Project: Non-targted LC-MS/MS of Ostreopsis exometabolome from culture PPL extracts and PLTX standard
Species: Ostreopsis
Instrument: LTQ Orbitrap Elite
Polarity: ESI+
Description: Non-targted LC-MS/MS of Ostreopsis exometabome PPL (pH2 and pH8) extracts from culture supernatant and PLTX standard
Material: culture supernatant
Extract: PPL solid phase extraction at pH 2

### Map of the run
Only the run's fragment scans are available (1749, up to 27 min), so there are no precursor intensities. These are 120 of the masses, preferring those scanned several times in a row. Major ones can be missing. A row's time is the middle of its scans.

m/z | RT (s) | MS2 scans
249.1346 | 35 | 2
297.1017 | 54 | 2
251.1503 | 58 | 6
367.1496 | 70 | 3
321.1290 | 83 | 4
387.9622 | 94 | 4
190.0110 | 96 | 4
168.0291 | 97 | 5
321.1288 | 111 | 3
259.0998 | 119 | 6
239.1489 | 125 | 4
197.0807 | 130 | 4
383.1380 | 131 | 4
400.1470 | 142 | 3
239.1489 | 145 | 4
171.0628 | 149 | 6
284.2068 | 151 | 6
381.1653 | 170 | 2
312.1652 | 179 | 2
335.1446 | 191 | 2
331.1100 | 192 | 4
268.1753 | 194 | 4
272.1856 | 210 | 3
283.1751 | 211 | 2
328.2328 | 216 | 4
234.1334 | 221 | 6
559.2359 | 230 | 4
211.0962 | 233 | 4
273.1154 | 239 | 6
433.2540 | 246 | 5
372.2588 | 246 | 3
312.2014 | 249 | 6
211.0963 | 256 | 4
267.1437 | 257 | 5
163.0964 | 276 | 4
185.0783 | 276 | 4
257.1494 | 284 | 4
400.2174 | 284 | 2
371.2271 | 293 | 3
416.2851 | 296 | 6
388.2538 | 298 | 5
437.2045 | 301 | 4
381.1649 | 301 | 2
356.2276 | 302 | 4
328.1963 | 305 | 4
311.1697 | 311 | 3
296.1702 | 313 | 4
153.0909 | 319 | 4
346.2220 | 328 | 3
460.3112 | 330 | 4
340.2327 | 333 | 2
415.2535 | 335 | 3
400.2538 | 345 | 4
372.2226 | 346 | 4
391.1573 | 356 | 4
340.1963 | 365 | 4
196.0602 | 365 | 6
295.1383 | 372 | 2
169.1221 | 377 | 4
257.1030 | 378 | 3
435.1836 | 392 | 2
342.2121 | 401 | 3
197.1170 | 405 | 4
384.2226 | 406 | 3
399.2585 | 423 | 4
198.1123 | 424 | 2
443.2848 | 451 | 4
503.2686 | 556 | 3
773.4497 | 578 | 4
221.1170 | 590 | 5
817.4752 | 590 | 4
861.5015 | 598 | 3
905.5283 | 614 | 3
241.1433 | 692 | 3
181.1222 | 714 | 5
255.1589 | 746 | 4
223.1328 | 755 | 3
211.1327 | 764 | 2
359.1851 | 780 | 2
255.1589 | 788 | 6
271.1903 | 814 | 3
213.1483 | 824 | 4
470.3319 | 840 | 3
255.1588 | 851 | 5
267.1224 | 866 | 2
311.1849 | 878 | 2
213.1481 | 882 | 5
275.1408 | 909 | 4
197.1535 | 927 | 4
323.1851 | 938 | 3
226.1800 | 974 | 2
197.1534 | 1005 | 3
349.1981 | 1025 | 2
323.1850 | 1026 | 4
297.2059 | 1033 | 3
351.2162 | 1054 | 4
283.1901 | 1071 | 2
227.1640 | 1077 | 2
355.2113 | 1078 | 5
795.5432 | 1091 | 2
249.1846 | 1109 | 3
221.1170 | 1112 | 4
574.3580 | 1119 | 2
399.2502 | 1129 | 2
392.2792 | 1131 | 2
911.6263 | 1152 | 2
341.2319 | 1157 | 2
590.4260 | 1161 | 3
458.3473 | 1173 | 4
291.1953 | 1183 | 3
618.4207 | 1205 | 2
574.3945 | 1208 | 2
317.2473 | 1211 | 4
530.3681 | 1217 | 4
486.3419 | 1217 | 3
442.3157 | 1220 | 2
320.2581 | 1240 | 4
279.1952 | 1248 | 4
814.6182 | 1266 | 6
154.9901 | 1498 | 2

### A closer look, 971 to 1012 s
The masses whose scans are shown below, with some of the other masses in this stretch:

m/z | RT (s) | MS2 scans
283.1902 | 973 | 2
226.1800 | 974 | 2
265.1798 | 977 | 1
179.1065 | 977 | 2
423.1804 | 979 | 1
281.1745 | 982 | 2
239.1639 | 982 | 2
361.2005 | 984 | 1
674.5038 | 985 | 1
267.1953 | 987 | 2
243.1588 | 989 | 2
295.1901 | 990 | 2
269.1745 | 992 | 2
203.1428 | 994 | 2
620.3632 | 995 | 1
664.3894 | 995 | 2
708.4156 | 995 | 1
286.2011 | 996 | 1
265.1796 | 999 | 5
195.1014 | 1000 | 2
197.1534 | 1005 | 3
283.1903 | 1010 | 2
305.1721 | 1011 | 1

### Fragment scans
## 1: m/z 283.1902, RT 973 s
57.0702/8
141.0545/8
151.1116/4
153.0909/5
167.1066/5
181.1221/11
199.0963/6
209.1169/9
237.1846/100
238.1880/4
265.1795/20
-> C16H27O4+; most likely C16H26O4 as [M+H]+. No structure assigned.
Annotated peaks: m/z 57.0702 C4H9+; m/z 141.0545 C7H9O3+; m/z 151.1116 C10H15O+; m/z 153.0909 C9H13O2+; m/z 167.1066 C10H15O2+; m/z 181.1221 C11H17O2+; m/z 199.0963 C10H15O4+ (C6H12 lost); m/z 209.1169 C12H17O3+ (C4H10O lost); m/z 237.1846 C15H25O2+ (CH2O2 lost); m/z 265.1795 C16H25O3+ (H2O lost)

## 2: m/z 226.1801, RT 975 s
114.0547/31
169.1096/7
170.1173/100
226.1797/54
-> C13H24NO2+; most likely C13H23NO2 as [M+H]+. No structure assigned.
Annotated peaks: m/z 114.0547 C5H8NO2+; m/z 170.1173 C9H16NO2+ (C4H8 lost); m/z 226.1797 C13H24NO2+ (precursor)

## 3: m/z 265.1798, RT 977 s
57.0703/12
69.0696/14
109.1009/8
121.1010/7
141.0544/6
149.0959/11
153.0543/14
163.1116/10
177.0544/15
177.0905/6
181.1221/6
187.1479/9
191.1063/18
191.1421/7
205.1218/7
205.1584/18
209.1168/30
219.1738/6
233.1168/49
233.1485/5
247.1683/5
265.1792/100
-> Ion formula C16H25O3+; adduct and structure open.
Annotated peaks: m/z 57.0703 C4H9+; m/z 69.0696 C5H9+; m/z 109.1009 C8H13+; m/z 121.1010 C9H13+; m/z 141.0544 C7H9O3+; m/z 149.0959 C10H13O+; m/z 153.0543 C8H9O3+; m/z 163.1116 C11H15O+; m/z 177.0905 C11H13O2+ (C5H12O lost); m/z 181.1221 C11H17O2+ (C5H8O lost); m/z 187.1479 C14H19+ (C2H6O3 lost); m/z 191.1063 C12H15O2+ (C4H10O lost); m/z 191.1421 C13H19O+ (C3H6O2 lost); m/z 205.1218 C13H17O2+ (C3H8O lost); m/z 205.1584 C14H21O+ (C2H4O2 lost); m/z 209.1168 C12H17O3+ (C4H8 lost); m/z 219.1738 C15H23O+ (CH2O2 lost); m/z 247.1683 C16H23O2+ (H2O lost); m/z 265.1792 C16H25O3+ (precursor)

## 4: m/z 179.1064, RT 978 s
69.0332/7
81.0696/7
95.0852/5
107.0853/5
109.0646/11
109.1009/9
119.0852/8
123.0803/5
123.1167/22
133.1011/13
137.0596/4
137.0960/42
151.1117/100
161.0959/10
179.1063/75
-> Ion formula C11H15O2+; adduct and structure open.
Annotated peaks: m/z 69.0332 C4H5O+; m/z 81.0696 C6H9+ (C5H6O2 lost); m/z 95.0852 C7H11+ (C4H4O2 lost); m/z 107.0853 C8H11+ (C3H4O2 lost); m/z 109.0646 C7H9O+ (C4H6O lost); m/z 109.1009 C8H13+ (C3H2O2 lost); m/z 119.0852 C9H11+ (C2H4O2 lost); m/z 123.0803 C8H11O+ (C3H4O lost); m/z 123.1167 C9H15+ (C2O2 lost); m/z 133.1011 C10H13+ (CH2O2 lost); m/z 137.0596 C8H9O2+ (C3H6 lost); m/z 137.0960 C9H13O+ (C2H2O lost); m/z 151.1117 C10H15O+ (CO lost); m/z 161.0959 C11H13O+ (H2O lost); m/z 179.1063 C11H15O2+ (precursor)

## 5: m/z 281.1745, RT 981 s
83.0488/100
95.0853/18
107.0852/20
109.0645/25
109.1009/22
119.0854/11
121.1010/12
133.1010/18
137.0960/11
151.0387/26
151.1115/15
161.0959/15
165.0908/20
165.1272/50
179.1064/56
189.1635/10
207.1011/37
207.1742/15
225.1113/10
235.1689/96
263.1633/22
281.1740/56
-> C16H25O4+; most likely C16H24O4 as [M+H]+. No structure assigned.
Annotated peaks: m/z 83.0488 C5H7O+; m/z 95.0853 C7H11+; m/z 107.0852 C8H11+; m/z 109.0645 C7H9O+; m/z 109.1009 C8H13+; m/z 119.0854 C9H11+; m/z 121.1010 C9H13+; m/z 133.1010 C10H13+; m/z 137.0960 C9H13O+; m/z 151.0387 C8H7O3+; m/z 151.1115 C10H15O+; m/z 161.0959 C11H13O+; m/z 165.0908 C10H13O2+; m/z 165.1272 C11H17O+; m/z 179.1064 C11H15O2+; m/z 189.1635 C14H21+ (C2H4O4 lost); m/z 207.1011 C12H15O3+ (C4H10O lost); m/z 207.1742 C14H23O+ (C2H2O3 lost); m/z 225.1113 C12H17O4+ (C4H8 lost); m/z 235.1689 C15H23O2+ (CH2O2 lost); m/z 263.1633 C16H23O3+ (H2O lost); m/z 281.1740 C16H25O4+ (precursor)

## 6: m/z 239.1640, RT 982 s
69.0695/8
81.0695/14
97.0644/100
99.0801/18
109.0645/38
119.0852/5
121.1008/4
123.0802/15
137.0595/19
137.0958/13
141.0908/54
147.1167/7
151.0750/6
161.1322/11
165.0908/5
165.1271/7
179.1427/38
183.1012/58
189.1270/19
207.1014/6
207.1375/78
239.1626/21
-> Ion formula C14H23O3+; adduct and structure open.
Annotated peaks: m/z 69.0695 C5H9+; m/z 81.0695 C6H9+; m/z 97.0644 C6H9O+; m/z 99.0801 C6H11O+; m/z 109.0645 C7H9O+; m/z 119.0852 C9H11+; m/z 121.1008 C9H13+; m/z 123.0802 C8H11O+; m/z 137.0595 C8H9O2+; m/z 137.0958 C9H13O+; m/z 141.0908 C8H13O2+ (C6H10O lost); m/z 147.1167 C11H15+ (C3H8O3 lost); m/z 151.0750 C9H11O2+ (C5H12O lost); m/z 161.1322 C12H17+ (C2H6O3 lost); m/z 165.0908 C10H13O2+ (C4H10O lost); m/z 165.1271 C11H17O+ (C3H6O2 lost); m/z 179.1427 C12H19O+ (C2H4O2 lost); m/z 183.1012 C10H15O3+ (C4H8 lost); m/z 189.1270 C13H17O+; m/z 207.1375 C13H19O2+ (CH4O lost); m/z 239.1626 C14H23O3+ (precursor)

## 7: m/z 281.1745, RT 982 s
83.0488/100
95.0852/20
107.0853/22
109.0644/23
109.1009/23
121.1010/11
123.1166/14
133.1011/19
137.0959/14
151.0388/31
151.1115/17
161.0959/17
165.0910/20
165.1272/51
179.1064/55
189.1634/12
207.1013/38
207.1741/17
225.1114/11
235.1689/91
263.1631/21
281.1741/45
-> C16H25O4+; most likely C16H24O4 as [M+H]+. No structure assigned.
Annotated peaks: m/z 83.0488 C5H7O+; m/z 95.0852 C7H11+; m/z 107.0853 C8H11+; m/z 109.0644 C7H9O+; m/z 109.1009 C8H13+; m/z 121.1010 C9H13+; m/z 123.1166 C9H15+; m/z 133.1011 C10H13+; m/z 137.0959 C9H13O+; m/z 151.0388 C8H7O3+; m/z 151.1115 C10H15O+; m/z 161.0959 C11H13O+; m/z 165.0910 C10H13O2+; m/z 165.1272 C11H17O+; m/z 179.1064 C11H15O2+; m/z 189.1634 C14H21+ (C2H4O4 lost); m/z 207.1013 C12H15O3+ (C4H10O lost); m/z 207.1741 C14H23O+ (C2H2O3 lost); m/z 225.1114 C12H17O4+ (C4H8 lost); m/z 235.1689 C15H23O2+ (CH2O2 lost); m/z 263.1631 C16H23O3+ (H2O lost); m/z 281.1741 C16H25O4+ (precursor)

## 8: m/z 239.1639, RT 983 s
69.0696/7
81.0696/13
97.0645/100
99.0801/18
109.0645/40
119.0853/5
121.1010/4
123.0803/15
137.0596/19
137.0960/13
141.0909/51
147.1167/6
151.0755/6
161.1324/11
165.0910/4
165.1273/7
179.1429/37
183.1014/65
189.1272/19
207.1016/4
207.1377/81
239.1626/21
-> Ion formula C14H23O3+; adduct and structure open.
Annotated peaks: m/z 69.0696 C5H9+; m/z 81.0696 C6H9+; m/z 97.0645 C6H9O+; m/z 99.0801 C6H11O+; m/z 109.0645 C7H9O+; m/z 119.0853 C9H11+; m/z 121.1010 C9H13+; m/z 123.0803 C8H11O+; m/z 137.0596 C8H9O2+; m/z 137.0960 C9H13O+; m/z 141.0909 C8H13O2+ (C6H10O lost); m/z 147.1167 C11H15+ (C3H8O3 lost); m/z 151.0755 C9H11O2+ (C5H12O lost); m/z 161.1324 C12H17+ (C2H6O3 lost); m/z 165.0910 C10H13O2+ (C4H10O lost); m/z 165.1273 C11H17O+ (C3H6O2 lost); m/z 179.1429 C12H19O+ (C2H4O2 lost); m/z 183.1014 C10H15O3+ (C4H8 lost); m/z 189.1272 C13H17O+; m/z 207.1377 C13H19O2+ (CH4O lost); m/z 239.1626 C14H23O3+ (precursor)

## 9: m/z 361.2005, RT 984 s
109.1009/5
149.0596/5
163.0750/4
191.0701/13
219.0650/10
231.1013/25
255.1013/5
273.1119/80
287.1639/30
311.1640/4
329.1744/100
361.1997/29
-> Ion formula C21H29O5+; adduct and structure open.
Annotated peaks: m/z 109.1009 C8H13+; m/z 149.0596 C9H9O2+; m/z 163.0750 C10H11O2+; m/z 191.0701 C11H11O3+; m/z 219.0650 C12H11O4+; m/z 231.1013 C14H15O3+; m/z 273.1119 C16H17O4+ (C5H12O lost); m/z 287.1639 C18H23O3+ (C3H6O2 lost); m/z 311.1640 C20H23O3+; m/z 329.1744 C20H25O4+ (CH4O lost); m/z 361.1997 C21H29O5+ (precursor)

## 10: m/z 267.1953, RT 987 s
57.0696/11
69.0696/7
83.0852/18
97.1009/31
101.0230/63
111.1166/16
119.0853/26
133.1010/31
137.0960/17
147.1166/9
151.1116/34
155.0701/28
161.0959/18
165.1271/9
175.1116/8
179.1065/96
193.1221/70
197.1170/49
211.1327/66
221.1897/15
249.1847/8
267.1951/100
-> Ion formula C16H27O3+; adduct and structure open.
Annotated peaks: m/z 57.0696 C4H9+; m/z 69.0696 C5H9+; m/z 83.0852 C6H11+; m/z 97.1009 C7H13+; m/z 101.0230 C4H5O3+; m/z 111.1166 C8H15+; m/z 119.0853 C9H11+; m/z 133.1010 C10H13+; m/z 137.0960 C9H13O+; m/z 147.1166 C11H15+; m/z 151.1116 C10H15O+; m/z 155.0701 C8H11O3+; m/z 165.1271 C11H17O+; m/z 179.1065 C11H15O2+ (C5H12O lost); m/z 193.1221 C12H17O2+ (C4H10O lost); m/z 197.1170 C11H17O3+ (C5H10 lost); m/z 211.1327 C12H19O3+ (C4H8 lost); m/z 221.1897 C15H25O+ (CH2O2 lost); m/z 249.1847 C16H25O2+ (H2O lost); m/z 267.1951 C16H27O3+ (precursor)

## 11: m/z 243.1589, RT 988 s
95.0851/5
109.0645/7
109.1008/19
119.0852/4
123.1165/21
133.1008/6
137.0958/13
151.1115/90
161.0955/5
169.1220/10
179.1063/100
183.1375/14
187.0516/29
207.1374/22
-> C13H23O4+; most likely C13H22O4 as [M+H]+. No structure assigned.
Candidates for C13H22O4 [M+H]+, with the chance of each: dimethyl undec-3-enedioate, COC(=O)CC=CCCCCCCC(=O)OC (10%); other (90%)
Annotated peaks: m/z 95.0851 C7H11+; m/z 109.0645 C7H9O+; m/z 109.1008 C8H13+; m/z 119.0852 C9H11+; m/z 123.1165 C9H15+; m/z 133.1008 C10H13+; m/z 137.0958 C9H13O+; m/z 151.1115 C10H15O+ (C3H8O3 lost); m/z 161.0955 C11H13O+; m/z 169.1220 C10H17O2+ (C3H6O2 lost); m/z 179.1063 C11H15O2+; m/z 183.1375 C11H19O2+ (C2H4O2 lost); m/z 207.1374 C13H19O2+ (2 H2O lost)

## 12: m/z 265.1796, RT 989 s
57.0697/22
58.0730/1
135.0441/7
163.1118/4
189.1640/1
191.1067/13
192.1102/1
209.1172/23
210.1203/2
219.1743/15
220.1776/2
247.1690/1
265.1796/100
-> Ion formula C16H25O3+; adduct and structure open.
Annotated peaks: m/z 57.0697 C4H9+; m/z 135.0441 C8H7O2+; m/z 163.1118 C11H15O+; m/z 189.1640 C14H21+ (C2H4O3 lost); m/z 191.1067 C12H15O2+ (C4H10O lost); m/z 209.1172 C12H17O3+ (C4H8 lost); m/z 219.1743 C15H23O+ (CH2O2 lost); m/z 247.1690 C16H23O2+ (H2O lost); m/z 265.1796 C16H25O3+ (precursor)

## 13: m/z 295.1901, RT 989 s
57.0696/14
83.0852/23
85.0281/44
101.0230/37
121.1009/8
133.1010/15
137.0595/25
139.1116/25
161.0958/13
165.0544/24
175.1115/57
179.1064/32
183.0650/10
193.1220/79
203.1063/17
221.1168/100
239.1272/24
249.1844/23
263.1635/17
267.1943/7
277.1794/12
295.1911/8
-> C17H27O4+; most likely C17H26O4 as [M+H]+. No structure assigned.
Annotated peaks: m/z 57.0696 C4H9+; m/z 83.0852 C6H11+; m/z 85.0281 C4H5O2+; m/z 101.0230 C4H5O3+; m/z 121.1009 C9H13+; m/z 133.1010 C10H13+; m/z 137.0595 C8H9O2+; m/z 139.1116 C9H15O+; m/z 161.0958 C11H13O+; m/z 165.0544 C9H9O3+; m/z 175.1115 C12H15O+; m/z 179.1064 C11H15O2+; m/z 183.0650 C9H11O4+; m/z 193.1220 C12H17O2+; m/z 221.1168 C13H17O3+ (C4H10O lost); m/z 239.1272 C13H19O4+ (C4H8 lost); m/z 249.1844 C16H25O2+ (CH2O2 lost); m/z 263.1635 C16H23O3+ (CH4O lost); m/z 267.1943 C16H27O3+ (CO lost); m/z 277.1794 C17H25O3+ (H2O lost); m/z 295.1911 C17H27O4+ (precursor)

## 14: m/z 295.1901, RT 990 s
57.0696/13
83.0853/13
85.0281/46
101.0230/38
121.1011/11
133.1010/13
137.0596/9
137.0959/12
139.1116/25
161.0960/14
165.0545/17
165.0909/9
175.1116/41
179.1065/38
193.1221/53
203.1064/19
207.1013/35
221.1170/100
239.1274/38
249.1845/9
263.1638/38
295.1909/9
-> C17H27O4+; most likely C17H26O4 as [M+H]+. No structure assigned.
Annotated peaks: m/z 57.0696 C4H9+; m/z 83.0853 C6H11+; m/z 85.0281 C4H5O2+; m/z 101.0230 C4H5O3+; m/z 121.1011 C9H13+; m/z 133.1010 C10H13+; m/z 137.0596 C8H9O2+; m/z 137.0959 C9H13O+; m/z 139.1116 C9H15O+; m/z 161.0960 C11H13O+; m/z 165.0545 C9H9O3+; m/z 165.0909 C10H13O2+; m/z 175.1116 C12H15O+; m/z 179.1065 C11H15O2+; m/z 193.1221 C12H17O2+; m/z 207.1013 C12H15O3+ (C5H12O lost); m/z 221.1170 C13H17O3+ (C4H10O lost); m/z 239.1274 C13H19O4+ (C4H8 lost); m/z 249.1845 C16H25O2+ (CH2O2 lost); m/z 263.1638 C16H23O3+ (CH4O lost); m/z 295.1909 C17H27O4+ (precursor)

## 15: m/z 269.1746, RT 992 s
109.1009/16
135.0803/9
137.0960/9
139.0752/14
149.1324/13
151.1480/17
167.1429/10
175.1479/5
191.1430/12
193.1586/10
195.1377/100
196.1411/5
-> C15H25O4+; most likely C15H24O4 as [M+H]+. No structure assigned.
Annotated peaks: m/z 109.1009 C8H13+; m/z 135.0803 C9H11O+; m/z 137.0960 C9H13O+; m/z 139.0752 C8H11O2+; m/z 149.1324 C11H17+; m/z 151.1480 C11H19+; m/z 167.1429 C11H19O+; m/z 175.1479 C13H19+ (C2H6O4 lost); m/z 191.1430 C13H19O+ (C2H6O3 lost); m/z 193.1586 C13H21O+ (C2H4O3 lost); m/z 195.1377 C12H19O2+ (C3H6O2 lost)

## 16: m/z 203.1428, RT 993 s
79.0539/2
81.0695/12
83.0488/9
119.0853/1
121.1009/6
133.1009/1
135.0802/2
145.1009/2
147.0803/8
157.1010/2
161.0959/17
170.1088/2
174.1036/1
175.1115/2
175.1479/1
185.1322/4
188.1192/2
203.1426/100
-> Ion formula C14H19O+; adduct and structure open.
Annotated peaks: m/z 79.0539 C6H7+; m/z 81.0695 C6H9+; m/z 83.0488 C5H7O+; m/z 119.0853 C9H11+ (C5H8O lost); m/z 121.1009 C9H13+ (C5H6O lost); m/z 133.1009 C10H13+ (C4H6O lost); m/z 135.0802 C9H11O+ (C5H8 lost); m/z 145.1009 C11H13+ (C3H6O lost); m/z 147.0803 C10H11O+ (C4H8 lost); m/z 157.1010 C12H13+ (C2H6O lost); m/z 161.0959 C11H13O+ (C3H6 lost); m/z 170.1088 C13H14+•; m/z 175.1115 C12H15O+ (C2H4 lost); m/z 175.1479 C13H19+ (CO lost); m/z 185.1322 C14H17+ (H2O lost); m/z 188.1192 C13H16O+•; m/z 203.1426 C14H19O+ (precursor)

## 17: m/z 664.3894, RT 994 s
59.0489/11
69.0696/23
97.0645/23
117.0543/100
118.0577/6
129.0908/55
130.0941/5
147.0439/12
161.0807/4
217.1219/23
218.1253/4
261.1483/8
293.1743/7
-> Tentative formulas, best first: C32H58NO13+, score 0.75. Top candidate: [M+NH4]+ of C32H54O13. Assuming C32H58NO13+: fragment formulas: 293.1743 C17H25O4+, 261.1483 C16H21O3+, 217.1219 C14H17O2+, 161.0807 C7H13O4+, 147.0439 C9H7O2+, 129.0908 C7H13O2+, 117.0543 C5H9O3+, 97.0645 C6H9O+, 69.0696 C5H9+, 59.0489 C3H7O+. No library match.

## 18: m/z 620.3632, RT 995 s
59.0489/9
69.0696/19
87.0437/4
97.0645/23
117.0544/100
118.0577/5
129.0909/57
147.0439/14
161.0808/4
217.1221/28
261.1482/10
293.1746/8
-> Ion formula probably C30H54NO12+. The call may need more than this one scan.
Annotated peaks: m/z 59.0489 C3H7O+; m/z 69.0696 C5H9+; m/z 87.0437 C4H7O2+; m/z 97.0645 C6H9O+; m/z 117.0544 C5H9O3+; m/z 129.0909 C7H13O2+; m/z 147.0439 C9H7O2+; m/z 161.0808 C7H13O4+; m/z 217.1221 C14H17O2+; m/z 261.1482 C16H21O3+; m/z 293.1746 C17H25O4+

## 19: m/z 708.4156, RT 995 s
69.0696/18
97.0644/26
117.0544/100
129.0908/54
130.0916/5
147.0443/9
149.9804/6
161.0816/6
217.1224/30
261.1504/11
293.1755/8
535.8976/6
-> Fragments with one fitting formula: 161.0816 C8H9N4+, 129.0908 C7H13O2+, 117.0544 C5H9O3+, 97.0644 C6H9O+, 69.0696 C5H9+. Formula: undetermined. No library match.

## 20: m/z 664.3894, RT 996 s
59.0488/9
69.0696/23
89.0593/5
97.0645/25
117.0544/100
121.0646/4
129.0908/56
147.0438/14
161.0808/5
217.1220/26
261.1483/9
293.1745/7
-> Tentative formulas, best first: C32H58NO13+, score 0.75. Top candidate: [M+NH4]+ of C32H54O13. Assuming C32H58NO13+: fragments: 293.1745 C17H25O4+, 261.1483 C16H21O3+, 217.1220 C14H17O2+, 161.0808 C7H13O4+, 147.0438 C9H7O2+, 129.0908 C7H13O2+, 121.0646 C8H9O+, 117.0544 C5H9O3+, 97.0645 C6H9O+, 89.0593 C4H9O2+, 69.0696 C5H9+, 59.0488 C3H7O+. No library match.

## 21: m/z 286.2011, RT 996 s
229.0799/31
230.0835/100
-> Ion formula probably C15H28NO4+. Another ion of the same compound would help confirm this. Much of the strong signal is not assigned to this ion.

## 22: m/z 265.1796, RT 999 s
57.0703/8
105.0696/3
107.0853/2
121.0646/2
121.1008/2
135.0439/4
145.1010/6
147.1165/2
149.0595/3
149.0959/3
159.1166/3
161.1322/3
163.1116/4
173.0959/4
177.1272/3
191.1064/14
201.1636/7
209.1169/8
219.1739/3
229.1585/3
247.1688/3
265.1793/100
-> C16H25O3+; most likely C16H24O3 as [M+H]+. No structure assigned.
Annotated peaks: m/z 57.0703 C4H9+; m/z 105.0696 C8H9+; m/z 107.0853 C8H11+; m/z 121.0646 C8H9O+; m/z 121.1008 C9H13+; m/z 135.0439 C8H7O2+; m/z 145.1010 C11H13+; m/z 147.1165 C11H15+; m/z 149.0595 C9H9O2+; m/z 149.0959 C10H13O+; m/z 159.1166 C12H15+; m/z 161.1322 C12H17+; m/z 163.1116 C11H15O+; m/z 177.1272 C12H17O+ (C4H8O2 lost); m/z 191.1064 C12H15O2+ (C4H10O lost); m/z 201.1636 C15H21+ (CH2O2 + H2O lost); m/z 209.1169 C12H17O3+ (C4H8 lost); m/z 219.1739 C15H23O+ (CH2O2 lost); m/z 229.1585 C16H21O+ (2 H2O lost); m/z 247.1688 C16H23O2+ (H2O lost); m/z 265.1793 C16H25O3+ (precursor)

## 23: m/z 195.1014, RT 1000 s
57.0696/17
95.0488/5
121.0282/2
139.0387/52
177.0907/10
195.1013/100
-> Ion formula C11H15O3+; adduct and structure open. Class: Benzene and substituted derivatives.
Annotated peaks: m/z 57.0696 C4H9+; m/z 95.0488 C6H7O+; m/z 121.0282 C7H5O2+ (C4H10O lost); m/z 139.0387 C7H7O3+ (C4H8 lost); m/z 177.0907 C11H13O2+ (H2O lost); m/z 195.1013 C11H15O3+ (precursor)

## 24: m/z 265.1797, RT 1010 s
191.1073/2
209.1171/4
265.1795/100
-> Ion formula C16H25O3+; adduct and structure open. A better scan would help confirm this.
Annotated peaks: m/z 209.1171 C12H17O3+ (C4H8 lost); m/z 265.1795 C16H25O3+ (precursor)

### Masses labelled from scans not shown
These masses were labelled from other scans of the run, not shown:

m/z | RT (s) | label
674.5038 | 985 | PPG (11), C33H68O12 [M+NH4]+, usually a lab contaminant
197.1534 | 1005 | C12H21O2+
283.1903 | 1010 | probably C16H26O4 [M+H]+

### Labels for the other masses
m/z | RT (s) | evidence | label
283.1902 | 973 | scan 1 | probably C16H26O4 [M+H]+
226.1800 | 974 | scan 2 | probably C13H23NO2 [M+H]+
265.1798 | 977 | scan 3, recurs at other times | C16H25O3+ (perhaps background, or a peak's tail)
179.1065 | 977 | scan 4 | C11H15O2+
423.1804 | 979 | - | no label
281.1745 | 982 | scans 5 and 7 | probably C16H24O4 [M+H]+
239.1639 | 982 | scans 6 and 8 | C14H23O3+
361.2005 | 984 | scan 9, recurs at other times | C21H29O5+ (perhaps background, or a peak's tail)
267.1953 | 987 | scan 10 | C16H27O3+
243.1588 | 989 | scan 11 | probably C13H22O4 [M+H]+
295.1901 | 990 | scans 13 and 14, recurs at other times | probably C17H26O4 [M+H]+ (perhaps background, or a peak's tail)
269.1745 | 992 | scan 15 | probably C15H24O4 [M+H]+
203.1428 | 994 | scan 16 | C14H19O+
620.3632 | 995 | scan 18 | tentatively C30H54NO12+
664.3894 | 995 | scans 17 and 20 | no label
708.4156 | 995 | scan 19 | no label
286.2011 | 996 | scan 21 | tentatively C15H28NO4+ (the spectrum may be mixed)
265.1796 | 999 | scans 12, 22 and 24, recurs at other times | probably C16H24O3 [M+H]+ (perhaps background, or a peak's tail)
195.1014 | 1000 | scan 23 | C11H15O3+
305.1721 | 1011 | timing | probably [M+Na]+ of the molecule that gives 283.1903 (C16H26O4)

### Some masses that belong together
- At 1010 s, 2 masses probably come from one molecule, C16H26O4: 283.1903 [M+H]+ and 305.1721 [M+Na]+.